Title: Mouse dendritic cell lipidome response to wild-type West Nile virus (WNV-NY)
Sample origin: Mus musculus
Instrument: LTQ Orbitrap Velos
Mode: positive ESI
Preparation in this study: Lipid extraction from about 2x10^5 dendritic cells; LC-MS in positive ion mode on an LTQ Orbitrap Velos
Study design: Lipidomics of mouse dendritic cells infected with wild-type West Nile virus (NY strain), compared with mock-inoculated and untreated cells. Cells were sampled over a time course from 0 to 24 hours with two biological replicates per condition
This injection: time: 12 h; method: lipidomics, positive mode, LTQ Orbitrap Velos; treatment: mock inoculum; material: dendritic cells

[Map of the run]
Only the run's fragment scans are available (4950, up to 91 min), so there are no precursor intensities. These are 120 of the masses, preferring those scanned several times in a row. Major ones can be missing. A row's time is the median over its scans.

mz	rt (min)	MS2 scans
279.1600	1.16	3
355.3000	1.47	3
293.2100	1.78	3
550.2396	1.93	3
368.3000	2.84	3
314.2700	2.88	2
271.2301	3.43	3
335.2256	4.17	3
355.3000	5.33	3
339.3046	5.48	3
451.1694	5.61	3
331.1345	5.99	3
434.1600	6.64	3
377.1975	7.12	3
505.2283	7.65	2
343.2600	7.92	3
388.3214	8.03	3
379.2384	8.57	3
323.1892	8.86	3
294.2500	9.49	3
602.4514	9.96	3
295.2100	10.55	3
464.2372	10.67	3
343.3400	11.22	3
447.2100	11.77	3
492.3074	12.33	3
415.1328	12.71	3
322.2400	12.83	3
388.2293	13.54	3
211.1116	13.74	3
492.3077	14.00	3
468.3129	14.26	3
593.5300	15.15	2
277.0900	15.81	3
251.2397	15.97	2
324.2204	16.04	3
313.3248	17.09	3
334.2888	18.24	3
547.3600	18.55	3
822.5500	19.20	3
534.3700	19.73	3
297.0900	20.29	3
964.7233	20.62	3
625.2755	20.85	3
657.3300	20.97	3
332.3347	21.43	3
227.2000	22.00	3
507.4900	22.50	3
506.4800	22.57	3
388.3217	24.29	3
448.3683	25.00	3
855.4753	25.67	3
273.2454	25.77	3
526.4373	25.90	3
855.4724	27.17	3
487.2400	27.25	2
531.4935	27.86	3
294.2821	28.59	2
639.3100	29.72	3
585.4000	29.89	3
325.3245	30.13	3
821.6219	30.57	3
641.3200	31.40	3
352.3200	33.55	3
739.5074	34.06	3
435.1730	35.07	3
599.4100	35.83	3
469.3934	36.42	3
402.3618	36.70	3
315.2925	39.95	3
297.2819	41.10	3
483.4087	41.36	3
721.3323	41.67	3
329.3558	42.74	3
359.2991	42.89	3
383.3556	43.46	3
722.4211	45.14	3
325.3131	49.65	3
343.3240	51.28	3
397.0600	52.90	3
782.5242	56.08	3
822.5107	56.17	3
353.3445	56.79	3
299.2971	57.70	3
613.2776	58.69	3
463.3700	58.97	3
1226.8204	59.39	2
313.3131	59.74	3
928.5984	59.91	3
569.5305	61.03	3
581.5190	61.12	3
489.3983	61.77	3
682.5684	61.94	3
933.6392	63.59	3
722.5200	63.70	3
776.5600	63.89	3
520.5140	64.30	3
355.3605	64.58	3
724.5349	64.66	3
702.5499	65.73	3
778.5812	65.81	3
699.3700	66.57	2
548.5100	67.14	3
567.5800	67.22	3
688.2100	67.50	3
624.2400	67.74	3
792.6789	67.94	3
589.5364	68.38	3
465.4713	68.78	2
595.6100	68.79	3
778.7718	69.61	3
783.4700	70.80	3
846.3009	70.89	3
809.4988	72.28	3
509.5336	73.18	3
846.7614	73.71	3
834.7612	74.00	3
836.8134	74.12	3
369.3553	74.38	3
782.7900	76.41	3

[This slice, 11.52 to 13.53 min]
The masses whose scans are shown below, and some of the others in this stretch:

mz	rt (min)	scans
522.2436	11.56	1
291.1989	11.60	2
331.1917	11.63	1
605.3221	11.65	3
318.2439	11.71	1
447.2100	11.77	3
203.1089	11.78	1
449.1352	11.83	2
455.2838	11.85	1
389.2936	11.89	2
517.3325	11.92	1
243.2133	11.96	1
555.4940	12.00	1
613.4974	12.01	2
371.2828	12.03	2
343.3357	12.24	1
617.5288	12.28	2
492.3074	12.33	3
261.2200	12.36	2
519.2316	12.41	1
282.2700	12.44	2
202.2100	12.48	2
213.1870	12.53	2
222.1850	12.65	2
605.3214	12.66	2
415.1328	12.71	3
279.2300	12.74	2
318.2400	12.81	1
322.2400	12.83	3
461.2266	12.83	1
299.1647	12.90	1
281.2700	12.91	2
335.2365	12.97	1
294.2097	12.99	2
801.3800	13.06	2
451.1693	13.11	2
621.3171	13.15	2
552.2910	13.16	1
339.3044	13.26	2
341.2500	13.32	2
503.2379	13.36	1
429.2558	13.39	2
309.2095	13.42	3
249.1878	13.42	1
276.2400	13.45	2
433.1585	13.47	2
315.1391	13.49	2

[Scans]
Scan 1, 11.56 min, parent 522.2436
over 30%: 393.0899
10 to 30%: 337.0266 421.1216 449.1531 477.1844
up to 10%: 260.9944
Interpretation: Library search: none. Tentative formulas, best first: C23H42NO8P2+, score 0.17. Neutral losses: C2H7N to 477.1844.

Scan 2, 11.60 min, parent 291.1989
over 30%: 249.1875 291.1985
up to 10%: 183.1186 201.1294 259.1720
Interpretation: The ion is C18H27O3+.
Fragment ions:
  291.1985 precursor
  259.1720 C17H23O2+
  249.1875 C16H25O2+
  201.1294 C14H17O+

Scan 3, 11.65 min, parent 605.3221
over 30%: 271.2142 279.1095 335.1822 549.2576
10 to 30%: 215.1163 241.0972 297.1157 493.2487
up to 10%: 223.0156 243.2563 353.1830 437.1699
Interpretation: The ion is C33H51O6P2+. This scan alone may not settle the call.

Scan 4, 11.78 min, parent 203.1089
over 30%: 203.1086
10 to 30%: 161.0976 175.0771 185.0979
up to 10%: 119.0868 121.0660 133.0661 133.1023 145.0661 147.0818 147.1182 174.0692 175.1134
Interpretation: The ion is C13H15O2+.
Fragment ions:
  203.1086 precursor
  185.0979 C13H13O+
  175.1134 C12H15O+
  175.0771 C11H11O2+
  161.0976 C11H13O+
  147.1182 C11H15+
  147.0818 C10H11O+
  145.0661 C10H9O+
  133.1023 C10H13+
  133.0661 C9H9O+
  121.0660 C8H9O+
  119.0868 C9H11+

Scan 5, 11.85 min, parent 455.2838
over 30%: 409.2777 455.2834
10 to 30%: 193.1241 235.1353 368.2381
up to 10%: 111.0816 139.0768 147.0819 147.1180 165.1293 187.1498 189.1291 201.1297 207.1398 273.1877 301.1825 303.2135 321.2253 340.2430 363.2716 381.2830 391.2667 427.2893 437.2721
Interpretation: Tentative composition C28H39O5+.
Fragment ions:
  455.2834 precursor
  437.2721 C28H37O4+
  427.2893 C27H39O4+
  409.2777 C27H37O3+
  391.2667 C27H35O2+
  381.2830 C26H37O2+
  368.2381 C24H32O3+•
  363.2716 C26H35O+
  340.2430 C23H32O2+•
  321.2253 C23H29O+
  303.2135 C23H27+
  301.1825 C19H25O3+
  273.1877 C18H25O2+
  235.1353 C14H19O3+
  207.1398 C13H19O2+
  201.1297 C14H17O+
  193.1241 C12H17O2+
  189.1291 C13H17O+
  187.1498 C14H19+
  165.1293 C11H17O+
  147.1180 C11H15+
  147.0819 C10H11O+
  139.0768 C8H11O2+
  111.0816 C7H11O+

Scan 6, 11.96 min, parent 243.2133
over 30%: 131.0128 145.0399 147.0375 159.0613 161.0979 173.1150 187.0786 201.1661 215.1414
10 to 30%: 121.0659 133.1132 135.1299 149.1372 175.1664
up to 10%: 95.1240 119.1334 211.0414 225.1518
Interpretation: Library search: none. Formula: undetermined. Neutral losses: C3H6 to 201.1661.

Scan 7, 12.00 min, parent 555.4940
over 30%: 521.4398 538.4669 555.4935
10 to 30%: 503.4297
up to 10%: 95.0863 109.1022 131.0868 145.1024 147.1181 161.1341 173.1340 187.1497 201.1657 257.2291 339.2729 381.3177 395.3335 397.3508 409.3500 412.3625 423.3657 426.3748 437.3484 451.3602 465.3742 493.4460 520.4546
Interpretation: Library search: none. Tentative formulas, best first: C36H63N2O2+, score 0.88. If right, neutral C36H62N2O2, [M+H]+. Assuming C36H63N2O2+: fragment formulas: 538.4669 C36H60NO2+, 520.4546 C36H58NO+, 493.4460 C35H57O+, 423.3657 C30H47O+, 412.3625 C28H46NO+, 409.3500 C29H45O+, 397.3508 C28H45O+, 395.3335 C28H43O+, 381.3177 C27H41O+, 257.2291 C19H29+, 201.1657 C15H21+, 187.1497 C14H19+, 173.1340 C13H17+, 161.1341 C12H17+, 147.1181 C11H15+, 145.1024 C11H13+, 131.0868 C10H11+, 109.1022 C8H13+, 95.0863 C7H11+. Neutral losses: NH3 to 538.4669.

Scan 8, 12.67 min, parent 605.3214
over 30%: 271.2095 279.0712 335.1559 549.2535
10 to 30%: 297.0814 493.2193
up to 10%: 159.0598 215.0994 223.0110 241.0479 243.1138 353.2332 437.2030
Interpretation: The ion is C33H51O6P2+. This scan alone may not settle the call.

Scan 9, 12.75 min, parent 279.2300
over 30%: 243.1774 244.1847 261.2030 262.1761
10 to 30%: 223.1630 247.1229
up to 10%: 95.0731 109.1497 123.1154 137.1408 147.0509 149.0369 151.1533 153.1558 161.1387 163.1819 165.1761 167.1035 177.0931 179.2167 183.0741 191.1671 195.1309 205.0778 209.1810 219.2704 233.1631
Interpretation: Tentative composition C13H31N2O4+. This scan alone may not settle the call. Some main peaks are unassigned, so the spectrum may be mixed.

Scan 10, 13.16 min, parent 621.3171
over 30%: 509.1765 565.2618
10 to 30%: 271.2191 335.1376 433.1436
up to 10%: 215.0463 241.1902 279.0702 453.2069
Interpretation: The ion is C33H51O7P2+. This scan alone may not settle the call.

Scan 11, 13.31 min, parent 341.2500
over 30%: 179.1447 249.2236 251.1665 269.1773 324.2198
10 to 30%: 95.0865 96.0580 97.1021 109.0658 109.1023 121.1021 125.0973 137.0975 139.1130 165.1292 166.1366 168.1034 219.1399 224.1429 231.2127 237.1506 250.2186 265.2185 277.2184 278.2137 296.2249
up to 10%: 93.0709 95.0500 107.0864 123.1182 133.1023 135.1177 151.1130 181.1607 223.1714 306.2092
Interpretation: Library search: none. Formula: undetermined. Small ions: 165.1292 C11H17O+, 151.1130 C10H15O+, 139.1130 C9H15O+, 137.0975 C9H13O+, 135.1177 C10H15+, 133.1023 C10H13+, 125.0973 C8H13O+, 123.1182 C9H15+, 121.1021 C9H13+, 109.1023 C8H13+, 109.0658 C7H9O+, 107.0864 C8H11+, 97.1021 C7H13+, 95.0865 C7H11+, 95.0500 C6H7O+, 93.0709 C7H9+.

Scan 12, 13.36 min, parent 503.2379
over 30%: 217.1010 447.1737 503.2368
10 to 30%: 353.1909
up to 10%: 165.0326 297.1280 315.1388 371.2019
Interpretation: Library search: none. Tentative formulas, best first: C24H41O7P2+, score 0.53. If right, neutral C24H40O7P2, [M+H]+. Assuming C24H41O7P2+: fragments: 447.1737 C20H33O7P2+, 353.1909 C19H30O4P+, 297.1280 C15H22O4P+, 217.1010 C10H18O3P+, 165.0326 C5H10O4P+. Neutral losses: C4H8 to 447.1737.

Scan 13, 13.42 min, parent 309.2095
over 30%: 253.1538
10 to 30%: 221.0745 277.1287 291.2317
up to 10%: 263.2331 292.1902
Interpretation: The ion is C18H29O4+. This scan alone may not settle the call. Some main peaks are unassigned, so the spectrum may be mixed.

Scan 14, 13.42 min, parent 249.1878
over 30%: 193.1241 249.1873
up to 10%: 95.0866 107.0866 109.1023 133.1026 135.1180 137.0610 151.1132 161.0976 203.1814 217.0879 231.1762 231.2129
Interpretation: C16H25O2+; most likely C16H24O2 as [M+H]+. No structure assigned.
Fragment ions:
  249.1873 precursor
  231.1762 C16H23O+
  203.1814 C15H23+
  193.1241 C12H17O2+
  161.0976 C11H13O+
  151.1132 C10H15O+
  137.0610 C8H9O2+
  135.1180 C10H15+
  133.1026 C10H13+
  109.1023 C8H13+
  107.0866 C8H11+
  95.0866 C7H11+

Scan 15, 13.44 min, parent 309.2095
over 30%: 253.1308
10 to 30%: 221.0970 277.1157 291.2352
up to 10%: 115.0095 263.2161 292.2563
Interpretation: The ion is C18H29O4+. This scan alone may not settle the call. Some main peaks are unassigned, so the spectrum may be mixed.

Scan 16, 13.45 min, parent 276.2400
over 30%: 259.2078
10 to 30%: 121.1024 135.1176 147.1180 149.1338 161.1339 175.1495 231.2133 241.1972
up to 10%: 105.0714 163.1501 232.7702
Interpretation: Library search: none. Formula: undetermined.

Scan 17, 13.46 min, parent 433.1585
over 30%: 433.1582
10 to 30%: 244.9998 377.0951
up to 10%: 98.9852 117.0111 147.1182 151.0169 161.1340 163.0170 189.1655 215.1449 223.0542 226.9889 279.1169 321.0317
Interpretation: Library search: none. Tentative formulas, best first: C19H31O7P2+, score 0.32. Neutral losses: C4H8 to 377.0951. Small ions: 161.1340 C12H17+, 147.1182 C11H15+.

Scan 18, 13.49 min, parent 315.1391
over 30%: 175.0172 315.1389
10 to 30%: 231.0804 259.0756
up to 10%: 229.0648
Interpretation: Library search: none. Tentative formulas, best first: C15H24O5P+, score 0.39. Neutral losses: C4H8 to 259.0756.

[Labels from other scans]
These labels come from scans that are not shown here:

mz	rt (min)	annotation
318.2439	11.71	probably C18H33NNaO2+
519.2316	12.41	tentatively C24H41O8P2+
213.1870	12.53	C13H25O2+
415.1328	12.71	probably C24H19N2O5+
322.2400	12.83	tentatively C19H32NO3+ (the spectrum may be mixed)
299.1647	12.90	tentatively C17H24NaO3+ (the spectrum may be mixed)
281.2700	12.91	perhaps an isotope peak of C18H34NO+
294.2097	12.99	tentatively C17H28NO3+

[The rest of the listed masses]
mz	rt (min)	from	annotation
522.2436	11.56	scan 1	unlabelled
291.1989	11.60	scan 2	C18H27O3+
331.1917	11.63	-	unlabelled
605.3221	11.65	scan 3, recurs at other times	probably C33H51O6P2+ (perhaps background, or a peak's tail)
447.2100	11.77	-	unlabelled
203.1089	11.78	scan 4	C13H15O2+
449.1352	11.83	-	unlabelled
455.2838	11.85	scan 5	tentatively C28H39O5+
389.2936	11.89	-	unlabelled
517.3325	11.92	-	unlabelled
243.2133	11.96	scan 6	unlabelled
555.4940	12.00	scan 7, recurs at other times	unlabelled (perhaps background, or a peak's tail)
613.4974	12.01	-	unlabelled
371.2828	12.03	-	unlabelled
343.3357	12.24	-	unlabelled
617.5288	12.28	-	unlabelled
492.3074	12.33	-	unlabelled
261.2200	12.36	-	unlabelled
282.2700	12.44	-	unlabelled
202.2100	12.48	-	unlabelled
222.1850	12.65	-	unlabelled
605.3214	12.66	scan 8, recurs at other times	probably C33H51O6P2+ (perhaps background, or a peak's tail)
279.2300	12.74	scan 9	tentatively C13H31N2O4+ (the spectrum may be mixed)
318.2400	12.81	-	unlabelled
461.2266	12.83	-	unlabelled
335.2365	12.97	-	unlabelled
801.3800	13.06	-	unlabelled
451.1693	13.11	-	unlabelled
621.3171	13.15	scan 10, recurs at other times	probably C33H51O7P2+ (perhaps background, or a peak's tail)
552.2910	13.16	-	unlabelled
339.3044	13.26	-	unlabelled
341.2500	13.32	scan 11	unlabelled
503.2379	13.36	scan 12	unlabelled
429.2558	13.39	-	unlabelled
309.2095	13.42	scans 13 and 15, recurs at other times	probably C18H29O4+ (the spectrum may be mixed) (perhaps background, or a peak's tail)
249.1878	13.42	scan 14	probably C16H24O2 [M+H]+
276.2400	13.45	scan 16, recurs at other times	unlabelled (perhaps background, or a peak's tail)
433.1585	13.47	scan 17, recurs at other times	unlabelled (perhaps background, or a peak's tail)
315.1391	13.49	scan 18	unlabelled